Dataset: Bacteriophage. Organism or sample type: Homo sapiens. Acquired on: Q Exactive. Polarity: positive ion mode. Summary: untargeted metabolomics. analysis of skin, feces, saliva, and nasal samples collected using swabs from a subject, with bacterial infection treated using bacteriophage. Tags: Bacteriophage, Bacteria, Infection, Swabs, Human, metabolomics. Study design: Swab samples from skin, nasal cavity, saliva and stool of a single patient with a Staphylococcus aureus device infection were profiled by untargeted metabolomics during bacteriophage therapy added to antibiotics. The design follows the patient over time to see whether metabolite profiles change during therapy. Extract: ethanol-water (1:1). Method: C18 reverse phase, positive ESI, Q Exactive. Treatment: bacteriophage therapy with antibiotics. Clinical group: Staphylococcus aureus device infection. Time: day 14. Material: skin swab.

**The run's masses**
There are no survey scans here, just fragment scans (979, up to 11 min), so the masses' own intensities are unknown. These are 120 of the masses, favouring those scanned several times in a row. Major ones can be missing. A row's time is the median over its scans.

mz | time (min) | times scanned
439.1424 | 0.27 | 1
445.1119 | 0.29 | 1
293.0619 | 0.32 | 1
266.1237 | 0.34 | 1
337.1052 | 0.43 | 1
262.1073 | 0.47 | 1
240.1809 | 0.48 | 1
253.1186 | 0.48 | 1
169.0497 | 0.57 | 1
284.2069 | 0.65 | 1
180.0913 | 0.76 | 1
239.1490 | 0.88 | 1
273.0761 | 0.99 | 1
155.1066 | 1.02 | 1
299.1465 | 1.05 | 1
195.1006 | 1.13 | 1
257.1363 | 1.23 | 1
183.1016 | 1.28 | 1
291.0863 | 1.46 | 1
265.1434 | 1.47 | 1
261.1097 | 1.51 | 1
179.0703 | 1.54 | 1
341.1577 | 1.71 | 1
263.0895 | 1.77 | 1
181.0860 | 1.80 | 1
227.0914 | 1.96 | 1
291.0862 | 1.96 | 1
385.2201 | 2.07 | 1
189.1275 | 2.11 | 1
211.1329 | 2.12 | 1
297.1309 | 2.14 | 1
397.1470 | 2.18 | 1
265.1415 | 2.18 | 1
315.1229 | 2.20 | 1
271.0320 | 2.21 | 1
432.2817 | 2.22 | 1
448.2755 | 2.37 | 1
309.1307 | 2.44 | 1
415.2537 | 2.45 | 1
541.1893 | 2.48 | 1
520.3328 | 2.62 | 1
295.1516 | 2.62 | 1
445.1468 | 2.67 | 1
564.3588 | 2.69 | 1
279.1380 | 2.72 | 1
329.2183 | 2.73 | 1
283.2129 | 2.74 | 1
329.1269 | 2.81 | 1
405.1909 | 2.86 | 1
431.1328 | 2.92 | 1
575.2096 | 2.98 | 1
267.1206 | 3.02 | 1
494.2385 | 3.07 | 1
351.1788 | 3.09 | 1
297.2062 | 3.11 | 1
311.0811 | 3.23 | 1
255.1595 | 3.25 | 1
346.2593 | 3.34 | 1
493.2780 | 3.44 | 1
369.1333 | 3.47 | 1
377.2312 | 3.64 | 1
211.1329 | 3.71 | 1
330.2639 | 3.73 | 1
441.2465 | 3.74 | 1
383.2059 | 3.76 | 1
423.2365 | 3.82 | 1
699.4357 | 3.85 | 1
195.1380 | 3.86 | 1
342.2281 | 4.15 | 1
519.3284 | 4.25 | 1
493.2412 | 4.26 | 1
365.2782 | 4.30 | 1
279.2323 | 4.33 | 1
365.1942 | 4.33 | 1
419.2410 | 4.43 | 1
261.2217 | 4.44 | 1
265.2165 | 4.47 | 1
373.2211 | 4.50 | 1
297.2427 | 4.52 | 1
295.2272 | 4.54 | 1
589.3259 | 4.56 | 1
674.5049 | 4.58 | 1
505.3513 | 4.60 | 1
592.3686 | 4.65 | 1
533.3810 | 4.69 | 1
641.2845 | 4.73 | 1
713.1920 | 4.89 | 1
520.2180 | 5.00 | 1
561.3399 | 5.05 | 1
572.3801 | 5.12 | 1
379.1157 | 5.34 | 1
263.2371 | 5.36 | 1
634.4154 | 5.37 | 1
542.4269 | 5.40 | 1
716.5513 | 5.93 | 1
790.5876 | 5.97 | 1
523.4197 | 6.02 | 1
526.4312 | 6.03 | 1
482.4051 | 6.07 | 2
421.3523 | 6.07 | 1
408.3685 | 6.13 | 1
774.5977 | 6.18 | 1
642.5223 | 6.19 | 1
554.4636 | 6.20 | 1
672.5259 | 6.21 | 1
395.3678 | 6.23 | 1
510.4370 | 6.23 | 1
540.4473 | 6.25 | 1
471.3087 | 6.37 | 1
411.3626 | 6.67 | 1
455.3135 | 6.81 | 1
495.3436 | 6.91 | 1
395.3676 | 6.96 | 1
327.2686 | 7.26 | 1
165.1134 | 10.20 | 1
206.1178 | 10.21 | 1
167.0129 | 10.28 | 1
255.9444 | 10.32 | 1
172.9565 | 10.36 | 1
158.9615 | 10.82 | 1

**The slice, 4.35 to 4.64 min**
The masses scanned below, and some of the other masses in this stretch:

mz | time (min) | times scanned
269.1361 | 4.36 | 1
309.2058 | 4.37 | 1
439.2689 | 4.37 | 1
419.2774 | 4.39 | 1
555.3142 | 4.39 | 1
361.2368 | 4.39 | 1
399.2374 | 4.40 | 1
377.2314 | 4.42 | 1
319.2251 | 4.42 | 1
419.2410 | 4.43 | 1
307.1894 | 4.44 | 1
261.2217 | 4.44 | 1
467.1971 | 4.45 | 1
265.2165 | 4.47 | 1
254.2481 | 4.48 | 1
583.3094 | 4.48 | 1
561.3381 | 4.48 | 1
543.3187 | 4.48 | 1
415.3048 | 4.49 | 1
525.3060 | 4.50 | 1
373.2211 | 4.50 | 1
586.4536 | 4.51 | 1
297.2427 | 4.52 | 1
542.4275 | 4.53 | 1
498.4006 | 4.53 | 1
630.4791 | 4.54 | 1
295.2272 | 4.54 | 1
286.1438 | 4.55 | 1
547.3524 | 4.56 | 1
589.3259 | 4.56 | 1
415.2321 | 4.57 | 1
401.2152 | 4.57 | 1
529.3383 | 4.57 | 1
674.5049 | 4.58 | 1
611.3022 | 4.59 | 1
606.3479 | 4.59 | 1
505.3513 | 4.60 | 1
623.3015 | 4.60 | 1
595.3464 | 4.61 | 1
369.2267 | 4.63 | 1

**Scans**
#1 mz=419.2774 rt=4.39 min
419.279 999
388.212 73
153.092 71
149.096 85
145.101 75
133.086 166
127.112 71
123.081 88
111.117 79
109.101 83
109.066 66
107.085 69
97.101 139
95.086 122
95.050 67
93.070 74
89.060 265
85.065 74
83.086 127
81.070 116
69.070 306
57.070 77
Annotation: Best ion formula, uncertain: C23H40NaO5+. A better scan would help confirm this.
Structure candidates for C23H40O5 [M+Na]+, most likely first: CC1CCC2C3(C)COC(C)(C)OC3CCC2(C)C12CCC(CO)(CCO)O2 21%; Pimilprost, CCCCC(C)CC(O)C=CC1C(O)CC2CC(CCOCC(=O)OC)CC21 8%; not listed 71%
Assigned peaks: 57.070 C4H9+; 69.070 C5H9+; 81.070 C6H9+; 83.086 C6H11+; 85.065 C5H9O+; 93.070 C7H9+; 95.050 C6H7O+; 95.086 C7H11+; 97.101 C7H13+; 107.085 C8H11+; 109.066 C7H9O+; 109.101 C8H13+; 111.117 C8H15+; 123.081 C8H11O+; 127.112 C8H15O+; 145.101 C11H13+; 149.096 C10H13O+; 153.092 C9H13O2+; 419.279 precursor

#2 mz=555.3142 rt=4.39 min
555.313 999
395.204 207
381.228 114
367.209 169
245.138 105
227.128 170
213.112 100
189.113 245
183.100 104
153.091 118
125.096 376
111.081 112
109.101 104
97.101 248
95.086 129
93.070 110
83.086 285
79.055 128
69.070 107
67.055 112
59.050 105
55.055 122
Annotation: Best ion formula, uncertain: C27H48NaO10+.
Assigned peaks: 55.055 C4H7+; 59.050 C3H7O+; 67.055 C5H7+; 69.070 C5H9+; 79.055 C6H7+; 83.086 C6H11+; 93.070 C7H9+; 95.086 C7H11+; 97.101 C7H13+; 109.101 C8H13+; 111.081 C7H11O+; 125.096 C8H13O+; 153.091 C9H13O2+; 189.113 C9H17O4+; 213.112 C11H17O4+; 227.128 C12H19O4+; 245.138 C12H21O5+; 367.209 C18H32NaO6+; 381.228 C21H33O6+; 395.204 C19H32NaO7+; 555.313 precursor

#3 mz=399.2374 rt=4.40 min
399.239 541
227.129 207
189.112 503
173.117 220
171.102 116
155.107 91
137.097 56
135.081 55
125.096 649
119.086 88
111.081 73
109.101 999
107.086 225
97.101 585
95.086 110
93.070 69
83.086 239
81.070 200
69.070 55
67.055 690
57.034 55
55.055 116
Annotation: Likely formula C21H34O7 ([M+H]+, ion C21H35O7+).
Assigned peaks: 55.055 C4H7+; 57.034 C3H5O+; 67.055 C5H7+; 69.070 C5H9+; 81.070 C6H9+; 83.086 C6H11+; 93.070 C7H9+; 95.086 C7H11+; 97.101 C7H13+; 107.086 C8H11+; 109.101 C8H13+; 111.081 C7H11O+; 119.086 C9H11+; 125.096 C8H13O+; 135.081 C9H11O+; 137.097 C9H13O+; 155.107 C9H15O2+; 171.102 C9H15O3+; 173.117 C9H17O3+; 189.112 C9H17O4+; 399.239 precursor

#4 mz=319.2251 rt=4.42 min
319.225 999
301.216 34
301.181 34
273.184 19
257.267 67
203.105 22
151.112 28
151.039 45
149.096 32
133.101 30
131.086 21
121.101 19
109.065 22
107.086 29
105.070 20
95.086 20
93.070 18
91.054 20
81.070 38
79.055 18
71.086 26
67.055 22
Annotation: Best ion formula, uncertain: C18H32NaO3+. Another ion of the same compound would help confirm this.
Assigned peaks: 67.055 C5H7+; 71.086 C5H11+; 79.055 C6H7+; 81.070 C6H9+; 91.054 C7H7+; 93.070 C7H9+; 95.086 C7H11+; 105.070 C8H9+; 107.086 C8H11+; 109.065 C7H9O+; 121.101 C9H13+; 131.086 C10H11+; 133.101 C10H13+; 149.096 C10H13O+; 151.112 C10H15O+; 203.105 C11H16NaO2+; 319.225 precursor

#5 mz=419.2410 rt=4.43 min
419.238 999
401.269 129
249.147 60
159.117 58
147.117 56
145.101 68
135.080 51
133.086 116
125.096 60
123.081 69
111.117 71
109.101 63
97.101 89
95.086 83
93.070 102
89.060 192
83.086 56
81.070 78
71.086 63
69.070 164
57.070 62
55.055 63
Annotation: Small ions: 159.117 C12H15+, 147.117 C11H15+, 145.101 C11H13+, 135.080 C9H11O+, 133.086 C6H13O3+, 125.096 C8H13O+, 123.081 C8H11O+, 111.117 C8H15+, 109.101 C8H13+, 97.101 C7H13+, 95.086 C7H11+, 93.070 C7H9+, 89.060 C4H9O2+, 83.086 C6H11+, 81.070 C6H9+, 71.086 C5H11+, 69.070 C5H9+, 57.070 C4H9+, 55.055 C4H7+. Possible markers: 133.086 (polyethylene glycol unit), 89.060 (polyethylene glycol unit).

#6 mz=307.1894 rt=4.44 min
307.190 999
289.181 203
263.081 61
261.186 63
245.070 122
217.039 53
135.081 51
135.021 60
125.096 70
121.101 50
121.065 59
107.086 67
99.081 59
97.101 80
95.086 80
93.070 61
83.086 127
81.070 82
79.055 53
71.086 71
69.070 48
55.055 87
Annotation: Small ions: 135.081 C9H11O+, 125.096 C8H13O+, 121.101 C9H13+, 121.065 C8H9O+, 107.086 C8H11+, 99.081 C6H11O+, 97.101 C7H13+, 95.086 C7H11+, 93.070 C7H9+, 83.086 C6H11+, 81.070 C6H9+, 79.055 C6H7+, 71.086 C5H11+, 69.070 C5H9+, 55.055 C4H7+.

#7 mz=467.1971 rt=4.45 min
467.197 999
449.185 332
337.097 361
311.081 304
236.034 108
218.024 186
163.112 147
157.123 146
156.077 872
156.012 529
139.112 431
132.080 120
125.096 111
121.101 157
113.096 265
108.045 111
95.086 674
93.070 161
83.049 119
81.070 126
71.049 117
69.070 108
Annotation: Best ion formula, uncertain: C21H31N4O6S+.
Assigned peaks: 69.070 C5H9+; 71.049 C4H7O+; 81.070 C6H9+; 83.049 C5H7O+; 93.070 C7H9+; 95.086 C7H11+; 108.045 C6H6NO+; 113.096 C7H13O+; 121.101 C9H13+; 125.096 C8H13O+; 132.080 C9H10N+; 139.112 C9H15O+; 156.012 C6H6NO2S+; 156.077 C6H10N3O2+; 157.123 C9H17O2+; 163.112 C11H15O+; 311.081 C12H15N4O4S+; 337.097 C14H17N4O4S+; 449.185 C21H29N4O5S+ loss of H2O; 467.197 precursor

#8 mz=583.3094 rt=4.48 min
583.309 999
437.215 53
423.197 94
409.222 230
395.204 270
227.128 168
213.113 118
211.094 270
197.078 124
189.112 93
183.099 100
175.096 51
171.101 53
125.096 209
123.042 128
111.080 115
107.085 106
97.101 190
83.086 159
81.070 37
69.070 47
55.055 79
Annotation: Best ion formula, uncertain: C28H48NaO11+.
Assigned peaks: 55.055 C4H7+; 69.070 C5H9+; 81.070 C6H9+; 83.086 C6H11+; 97.101 C7H13+; 107.085 C8H11+; 111.080 C7H11O+; 123.042 C5H8NaO2+; 125.096 C8H13O+; 171.101 C9H15O3+; 175.096 C8H15O4+; 183.099 C8H16NaO3+; 189.112 C9H17O4+; 197.078 C8H14NaO4+; 211.094 C9H16NaO4+; 227.128 C12H19O4+; 395.204 C19H32NaO7+; 409.222 C22H33O7+; 437.215 C21H34NaO8+; 583.309 precursor

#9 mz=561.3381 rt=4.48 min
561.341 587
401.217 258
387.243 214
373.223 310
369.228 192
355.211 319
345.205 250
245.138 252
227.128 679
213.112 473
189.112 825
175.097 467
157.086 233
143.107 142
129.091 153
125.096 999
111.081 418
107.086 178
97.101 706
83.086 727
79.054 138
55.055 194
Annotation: Tentative formulas, best first: C27H49N2O10+ 0.57. Under C27H49N2O10+: assigned product ions: 401.217 C20H33O8+, 373.223 C19H33O7+, 369.228 C20H33O6+, 355.211 C19H31O6+, 245.138 C12H21O5+, 227.128 C12H19O4+, 213.112 C11H17O4+, 189.112 C9H17O4+, 175.097 C8H15O4+, 157.086 C8H13O3+, 143.107 C8H15O2+, 129.091 C7H13O2+, 125.096 C8H13O+, 111.081 C7H11O+, 107.086 C8H11+, 97.101 C7H13+, 83.086 C6H11+, 79.054 C6H7+, 55.055 C4H7+.

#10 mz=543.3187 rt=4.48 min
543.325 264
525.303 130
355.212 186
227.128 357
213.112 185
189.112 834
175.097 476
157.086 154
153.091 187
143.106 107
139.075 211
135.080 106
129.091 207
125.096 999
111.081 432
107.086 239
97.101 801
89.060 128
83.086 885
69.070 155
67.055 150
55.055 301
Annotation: Best ion formula, uncertain: C28H47O10+. A better scan would help confirm this.
Assigned peaks: 55.055 C4H7+; 67.055 C5H7+; 69.070 C5H9+; 83.086 C6H11+; 89.060 C4H9O2+; 97.101 C7H13+; 107.086 C8H11+; 111.081 C7H11O+; 125.096 C8H13O+; 129.091 C7H13O2+; 135.080 C9H11O+; 139.075 C8H11O2+; 143.106 C8H15O2+; 153.091 C9H13O2+; 157.086 C8H13O3+; 175.097 C8H15O4+; 189.112 C9H17O4+; 213.112 C11H17O4+; 227.128 C12H19O4+; 355.212 C19H31O6+

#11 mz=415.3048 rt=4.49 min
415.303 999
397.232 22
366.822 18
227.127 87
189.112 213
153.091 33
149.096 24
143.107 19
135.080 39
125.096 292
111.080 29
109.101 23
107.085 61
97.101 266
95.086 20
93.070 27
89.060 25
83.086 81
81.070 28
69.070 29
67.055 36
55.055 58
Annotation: Tentative formulas, best first: C23H43O6+ 0.51. If right, neutral C23H42O6, [M+H]+. Under C23H43O6+: assigned product ions: 189.112 C9H17O4+, 153.091 C9H13O2+, 149.096 C10H13O+, 143.107 C8H15O2+, 135.080 C9H11O+, 125.096 C8H13O+, 111.080 C7H11O+, 109.101 C8H13+, 107.085 C8H11+, 97.101 C7H13+, 95.086 C7H11+, 93.070 C7H9+, 83.086 C6H11+, 81.070 C6H9+, 69.070 C5H9+, 67.055 C5H7+, 55.055 C4H7+. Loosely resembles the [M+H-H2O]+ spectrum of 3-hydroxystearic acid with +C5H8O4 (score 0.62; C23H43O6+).

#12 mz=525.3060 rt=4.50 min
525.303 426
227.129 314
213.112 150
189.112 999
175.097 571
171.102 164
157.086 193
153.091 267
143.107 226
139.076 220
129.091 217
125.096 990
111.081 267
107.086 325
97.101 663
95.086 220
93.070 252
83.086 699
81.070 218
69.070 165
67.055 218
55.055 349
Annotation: Best ion formula, uncertain: C28H45O9+. Another ion of the same compound would help confirm this.
Assigned peaks: 55.055 C4H7+; 67.055 C5H7+; 69.070 C5H9+; 81.070 C6H9+; 83.086 C6H11+; 93.070 C7H9+; 95.086 C7H11+; 97.101 C7H13+; 107.086 C8H11+; 111.081 C7H11O+; 125.096 C8H13O+; 129.091 C7H13O2+; 139.076 C8H11O2+; 143.107 C8H15O2+; 153.091 C9H13O2+; 157.086 C8H13O3+; 171.102 C9H15O3+; 175.097 C8H15O4+; 189.112 C9H17O4+; 213.112 C11H17O4+; 227.129 C12H19O4+; 525.303 precursor

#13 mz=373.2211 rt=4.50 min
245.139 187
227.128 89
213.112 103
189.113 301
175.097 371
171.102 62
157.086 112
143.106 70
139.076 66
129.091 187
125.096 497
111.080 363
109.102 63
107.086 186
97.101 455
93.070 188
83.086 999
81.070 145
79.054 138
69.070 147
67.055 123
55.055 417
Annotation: Best ion formula, uncertain: C19H33O7+.
Assigned peaks: 55.055 C4H7+; 67.055 C5H7+; 69.070 C5H9+; 79.054 C6H7+; 81.070 C6H9+; 83.086 C6H11+; 93.070 C7H9+; 97.101 C7H13+; 107.086 C8H11+; 109.102 C8H13+; 111.080 C7H11O+; 125.096 C8H13O+; 129.091 C7H13O2+; 139.076 C8H11O2+; 143.106 C8H15O2+; 157.086 C8H13O3+; 171.102 C9H15O3+; 175.097 C8H15O4+; 189.113 C9H17O4+; 213.112 C11H17O4+; 227.128 C12H19O4+; 245.139 C12H21O5+

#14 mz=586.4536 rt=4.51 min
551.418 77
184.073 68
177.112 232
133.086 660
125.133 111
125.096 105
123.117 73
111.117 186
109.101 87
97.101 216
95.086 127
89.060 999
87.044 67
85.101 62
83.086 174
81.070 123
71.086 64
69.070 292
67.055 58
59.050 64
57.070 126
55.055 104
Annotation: Likely formula C29H60O10 ([M+NH4]+, ion C29H64NO10+).
Structure candidates for C29H60O10 [M+NH4]+, most likely first: CCCCCCCCCCCC(O)COCCOCCOCCOCCOCCOCCOCCOCCO (in silico) 11%; CCCCCCCCCCCOCCOCCOCCOCCOCCOCCOCCOCCOCCO 5%; not listed 84%
Assigned peaks: 55.055 C4H7+; 57.070 C4H9+; 59.050 C3H7O+; 67.055 C5H7+; 69.070 C5H9+; 71.086 C5H11+; 81.070 C6H9+; 83.086 C6H11+; 85.101 C6H13+; 87.044 C4H7O2+; 89.060 C4H9O2+; 95.086 C7H11+; 97.101 C7H13+; 109.101 C8H13+; 111.117 C8H15+; 123.117 C9H15+; 125.096 C8H13O+; 125.133 C9H17+; 133.086 C6H13O3+; 177.112 C8H17O4+

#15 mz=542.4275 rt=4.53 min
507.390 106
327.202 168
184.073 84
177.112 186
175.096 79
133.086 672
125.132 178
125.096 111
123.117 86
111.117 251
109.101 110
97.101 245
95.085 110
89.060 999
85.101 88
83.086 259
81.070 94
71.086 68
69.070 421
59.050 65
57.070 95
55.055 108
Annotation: Likely formula C27H56O9 ([M+NH4]+, ion C27H60NO9+).
Structure candidates for C27H56O9 [M+NH4]+, most likely first: CCCCCCCCCCCC(O)COCCOCCOCCOCCOCCOCCOCCO (in silico) 9%; CCCCCCCCCCCCOCOCCOCCOCCOCCOCCOCCOCCO 5%; not listed 86%
Assigned peaks: 55.055 C4H7+; 57.070 C4H9+; 59.050 C3H7O+; 69.070 C5H9+; 71.086 C5H11+; 81.070 C6H9+; 83.086 C6H11+; 85.101 C6H13+; 89.060 C4H9O2+; 95.085 C7H11+; 97.101 C7H13+; 109.101 C8H13+; 111.117 C8H15+; 123.117 C9H15+; 125.096 C8H13O+; 125.132 C9H17+; 133.086 C6H13O3+; 175.096 C8H15O4+; 177.112 C8H17O4+; 327.202 C14H31O8+; 507.390 C27H55O8+ loss of H2O + NH3

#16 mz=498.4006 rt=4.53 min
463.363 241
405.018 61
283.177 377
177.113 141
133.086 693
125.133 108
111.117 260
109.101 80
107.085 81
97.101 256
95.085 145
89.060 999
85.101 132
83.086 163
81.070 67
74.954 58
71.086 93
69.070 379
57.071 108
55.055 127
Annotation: Likely formula C25H52O8 ([M+NH4]+, ion C25H56NO8+).
Structure candidates for C25H52O8 [M+NH4]+, most likely first: CCCCCCCCCCCC(O)COCCOCCOCCOCCOCCOCCO (in silico) 10%; CCCCCCCCCCCOCCOCCOCCOCCOCCOCCOCCO 4%; not listed 86%
Assigned peaks: 55.055 C4H7+; 57.071 C4H9+; 69.070 C5H9+; 71.086 C5H11+; 81.070 C6H9+; 83.086 C6H11+; 85.101 C6H13+; 89.060 C4H9O2+; 95.085 C7H11+; 97.101 C7H13+; 107.085 C8H11+; 109.101 C8H13+; 111.117 C8H15+; 125.133 C9H17+; 133.086 C6H13O3+; 177.113 C8H17O4+; 463.363 C25H51O7+ loss of H2O + NH3

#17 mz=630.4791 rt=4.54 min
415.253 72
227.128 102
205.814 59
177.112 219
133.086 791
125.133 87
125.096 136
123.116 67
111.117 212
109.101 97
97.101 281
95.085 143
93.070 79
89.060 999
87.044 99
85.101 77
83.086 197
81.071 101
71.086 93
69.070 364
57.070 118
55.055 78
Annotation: Likely formula C31H64O11 ([M+NH4]+, ion C31H68NO11+).
Structure candidates for C31H64O11 [M+NH4]+, most likely first: CCCCCCCCCCCC(O)COCCOCCOCCOCCOCCOCCOCCOCCOCCO (in silico) 7%; CCCCCCCCCCCOCCOCCOCCOCCOCCOCCOCCOCCOCCOCCO 3%; not listed 90%
Assigned peaks: 55.055 C4H7+; 57.070 C4H9+; 69.070 C5H9+; 71.086 C5H11+; 81.071 C6H9+; 83.086 C6H11+; 85.101 C6H13+; 87.044 C4H7O2+; 89.060 C4H9O2+; 93.070 C7H9+; 95.085 C7H11+; 97.101 C7H13+; 109.101 C8H13+; 111.117 C8H15+; 123.116 C9H15+; 125.096 C8H13O+; 125.133 C9H17+; 133.086 C6H13O3+; 177.112 C8H17O4+; 227.128 C12H19O4+

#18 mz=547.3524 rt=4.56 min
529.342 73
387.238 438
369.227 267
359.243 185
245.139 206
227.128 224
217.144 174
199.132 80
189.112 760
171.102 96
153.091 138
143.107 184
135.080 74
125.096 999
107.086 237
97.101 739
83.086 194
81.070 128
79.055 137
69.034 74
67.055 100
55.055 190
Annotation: Small ions: 171.102 C9H15O3+, 143.107 C8H15O2+, 125.096 C8H13O+, 107.086 C8H11+, 97.101 C7H13+, 83.086 C6H11+, 81.070 C6H9+, 79.055 C6H7+, 69.034 C4H5O+, 67.055 C5H7+, 55.055 C4H7+. Tentative formulas, best first: C27H52N2O7P+ 0.22; C26H51N4O6S+ 0.11.

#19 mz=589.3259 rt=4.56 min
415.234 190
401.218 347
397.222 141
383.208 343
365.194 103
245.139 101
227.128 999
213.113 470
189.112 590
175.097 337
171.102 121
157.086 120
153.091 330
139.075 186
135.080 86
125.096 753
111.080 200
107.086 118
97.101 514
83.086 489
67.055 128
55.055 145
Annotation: Small ions: 171.102 C9H15O3+, 157.086 C8H13O3+, 135.080 C9H11O+, 125.096 C8H13O+, 111.080 C7H11O+, 107.086 C8H11+, 97.101 C7H13+, 83.086 C6H11+, 67.055 C5H7+, 55.055 C4H7+.

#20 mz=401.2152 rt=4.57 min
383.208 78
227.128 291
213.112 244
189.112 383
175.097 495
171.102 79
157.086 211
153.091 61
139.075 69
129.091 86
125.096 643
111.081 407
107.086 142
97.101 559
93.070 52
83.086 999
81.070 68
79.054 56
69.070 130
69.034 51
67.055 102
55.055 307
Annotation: Small ions: 171.102 C9H15O3+, 157.086 C8H13O3+, 129.091 C7H13O2+, 125.096 C8H13O+, 111.081 C7H11O+, 107.086 C8H11+, 97.101 C7H13+, 93.070 C7H9+, 83.086 C6H11+, 81.070 C6H9+, 79.054 C6H7+, 69.070 C5H9+, 69.034 C4H5O+, 67.055 C5H7+, 55.055 C4H7+.

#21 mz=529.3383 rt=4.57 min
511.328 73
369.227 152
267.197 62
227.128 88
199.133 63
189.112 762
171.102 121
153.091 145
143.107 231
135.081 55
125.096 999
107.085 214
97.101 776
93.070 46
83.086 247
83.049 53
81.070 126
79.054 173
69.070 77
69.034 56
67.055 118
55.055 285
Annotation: Best ion formula, uncertain: C28H49O9+. Another ion of the same compound would help confirm this.
Assigned peaks: 55.055 C4H7+; 67.055 C5H7+; 69.034 C4H5O+; 69.070 C5H9+; 79.054 C6H7+; 81.070 C6H9+; 83.049 C5H7O+; 83.086 C6H11+; 93.070 C7H9+; 97.101 C7H13+; 107.085 C8H11+; 125.096 C8H13O+; 135.081 C9H11O+; 143.107 C8H15O2+; 153.091 C9H13O2+; 171.102 C9H15O3+; 189.112 C9H17O4+; 199.133 C11H19O3+; 227.128 C12H19O4+; 267.197 C16H27O3+; 369.227 C20H33O6+; 511.328 C28H47O8+ loss of H2O

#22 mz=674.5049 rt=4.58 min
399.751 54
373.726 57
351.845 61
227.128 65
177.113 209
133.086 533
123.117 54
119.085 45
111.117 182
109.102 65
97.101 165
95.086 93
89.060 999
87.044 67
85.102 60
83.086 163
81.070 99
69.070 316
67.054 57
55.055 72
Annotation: [M+NH4]+ of C33H68O12; a weak lead is CCCCCCCCCCCOCCOCCOCCOCCOCCOCCOCCOCCOCCOCCOCCO or something close to it.
Assigned peaks: 55.055 C4H7+; 67.054 C5H7+; 69.070 C5H9+; 81.070 C6H9+; 83.086 C6H11+; 85.102 C6H13+; 87.044 C4H7O2+; 89.060 C4H9O2+; 95.086 C7H11+; 97.101 C7H13+; 109.102 C8H13+; 111.117 C8H15+; 119.085 C9H11+; 123.117 C9H15+; 133.086 C6H13O3+; 177.113 C8H17O4+; 227.128 C12H19O4+

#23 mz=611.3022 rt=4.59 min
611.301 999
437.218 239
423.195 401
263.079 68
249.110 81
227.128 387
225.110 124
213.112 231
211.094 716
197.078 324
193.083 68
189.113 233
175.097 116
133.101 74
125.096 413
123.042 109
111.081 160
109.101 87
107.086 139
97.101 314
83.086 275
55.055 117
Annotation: Small ions: 133.101 C10H13+, 125.096 C8H13O+, 111.081 C7H11O+, 109.101 C8H13+, 107.086 C8H11+, 97.101 C7H13+, 83.086 C6H11+, 55.055 C4H7+.

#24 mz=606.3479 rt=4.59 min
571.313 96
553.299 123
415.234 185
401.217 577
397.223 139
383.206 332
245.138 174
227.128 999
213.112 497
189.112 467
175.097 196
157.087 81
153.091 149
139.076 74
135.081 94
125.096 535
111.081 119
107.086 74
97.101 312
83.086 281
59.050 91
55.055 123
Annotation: Best ion formula, uncertain: C29H52NO12+.
Assigned peaks: 55.055 C4H7+; 59.050 C3H7O+; 83.086 C6H11+; 97.101 C7H13+; 107.086 C8H11+; 111.081 C7H11O+; 125.096 C8H13O+; 135.081 C9H11O+; 139.076 C8H11O2+; 153.091 C9H13O2+; 157.087 C8H13O3+; 175.097 C8H15O4+; 189.112 C9H17O4+; 213.112 C11H17O4+; 227.128 C12H19O4+; 245.138 C12H21O5+; 383.206 C20H31O7+; 397.223 C21H33O7+; 401.217 C20H33O8+; 415.234 C21H35O8+; 571.313 C29H47O11+ loss of H2O + NH3

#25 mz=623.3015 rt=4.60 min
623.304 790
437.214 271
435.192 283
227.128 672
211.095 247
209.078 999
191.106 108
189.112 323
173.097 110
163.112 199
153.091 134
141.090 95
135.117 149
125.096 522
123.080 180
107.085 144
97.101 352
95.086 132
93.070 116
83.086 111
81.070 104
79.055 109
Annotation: Best ion formula, uncertain: C30H48NaO12+.
Assigned peaks: 79.055 C6H7+; 81.070 C6H9+; 83.086 C6H11+; 93.070 C7H9+; 95.086 C7H11+; 97.101 C7H13+; 107.085 C8H11+; 123.080 C8H11O+; 125.096 C8H13O+; 135.117 C10H15+; 141.090 C8H13O2+; 153.091 C9H13O2+; 163.112 C11H15O+; 173.097 C12H13O+; 189.112 C9H17O4+; 191.106 C12H15O2+; 209.078 C9H14NaO4+; 211.095 C9H16NaO4+; 227.128 C12H19O4+; 437.214 C21H34NaO8+; 623.304 precursor

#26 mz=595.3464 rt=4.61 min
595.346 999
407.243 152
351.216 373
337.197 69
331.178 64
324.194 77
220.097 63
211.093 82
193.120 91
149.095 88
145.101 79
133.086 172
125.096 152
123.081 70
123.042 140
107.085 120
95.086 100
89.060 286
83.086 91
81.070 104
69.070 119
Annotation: Small ions: 145.101 C11H13+, 133.086 C6H13O3+, 125.096 C8H13O+, 123.081 C8H11O+, 107.085 C8H11+, 95.086 C7H11+, 89.060 C4H9O2+, 83.086 C6H11+, 81.070 C6H9+, 69.070 C5H9+. Possible markers: 133.086 (polyethylene glycol unit), 89.060 (polyethylene glycol unit).

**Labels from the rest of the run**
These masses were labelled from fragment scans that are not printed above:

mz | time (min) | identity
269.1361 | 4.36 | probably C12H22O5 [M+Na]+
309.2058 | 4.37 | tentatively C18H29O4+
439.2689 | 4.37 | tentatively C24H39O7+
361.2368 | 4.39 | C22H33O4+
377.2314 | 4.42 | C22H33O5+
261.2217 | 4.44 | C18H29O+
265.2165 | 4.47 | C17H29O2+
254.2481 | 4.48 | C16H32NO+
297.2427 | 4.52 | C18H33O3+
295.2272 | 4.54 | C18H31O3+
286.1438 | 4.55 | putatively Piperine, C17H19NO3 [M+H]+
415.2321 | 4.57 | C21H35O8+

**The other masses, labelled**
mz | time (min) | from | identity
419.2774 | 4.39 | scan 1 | tentatively C23H40NaO5+
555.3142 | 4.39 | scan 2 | tentatively C27H48NaO10+
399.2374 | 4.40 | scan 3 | probably C21H34O7 [M+H]+
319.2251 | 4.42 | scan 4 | tentatively C18H32NaO3+
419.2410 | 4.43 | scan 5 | unknown
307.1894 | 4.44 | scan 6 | unknown
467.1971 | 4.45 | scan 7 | tentatively C21H31N4O6S+
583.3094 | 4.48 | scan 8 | tentatively C28H48NaO11+
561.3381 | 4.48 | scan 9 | unknown
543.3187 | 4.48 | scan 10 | tentatively C28H47O10+
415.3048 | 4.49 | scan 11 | unknown
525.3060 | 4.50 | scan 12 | tentatively C28H45O9+
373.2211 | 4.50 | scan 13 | tentatively C19H33O7+
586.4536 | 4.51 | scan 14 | probably C29H60O10 [M+NH4]+, in a PEG-type series, so probably a contaminant
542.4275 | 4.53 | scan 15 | probably C27H56O9 [M+NH4]+, in a PEG-type series, so probably a contaminant
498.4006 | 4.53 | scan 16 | probably C25H52O8 [M+NH4]+, in a PEG-type series, so probably a contaminant
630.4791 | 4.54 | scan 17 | probably C31H64O11 [M+NH4]+, in a PEG-type series, so probably a contaminant
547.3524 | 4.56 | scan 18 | unknown
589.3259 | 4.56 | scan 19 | unknown
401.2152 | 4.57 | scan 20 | unknown
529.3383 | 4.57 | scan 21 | tentatively C28H49O9+
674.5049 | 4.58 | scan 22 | tentatively CCCCCCCCCCCOCCOCCOCCOCCOCCOCCOCCOCCOCCOCCOCCO or an isomer, C33H68O12 [M+NH4]+, usually a lab contaminant
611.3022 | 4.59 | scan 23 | unknown
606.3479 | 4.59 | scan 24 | tentatively C29H52NO12+
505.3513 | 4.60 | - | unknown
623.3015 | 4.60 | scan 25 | tentatively C30H48NaO12+
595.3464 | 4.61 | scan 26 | unknown
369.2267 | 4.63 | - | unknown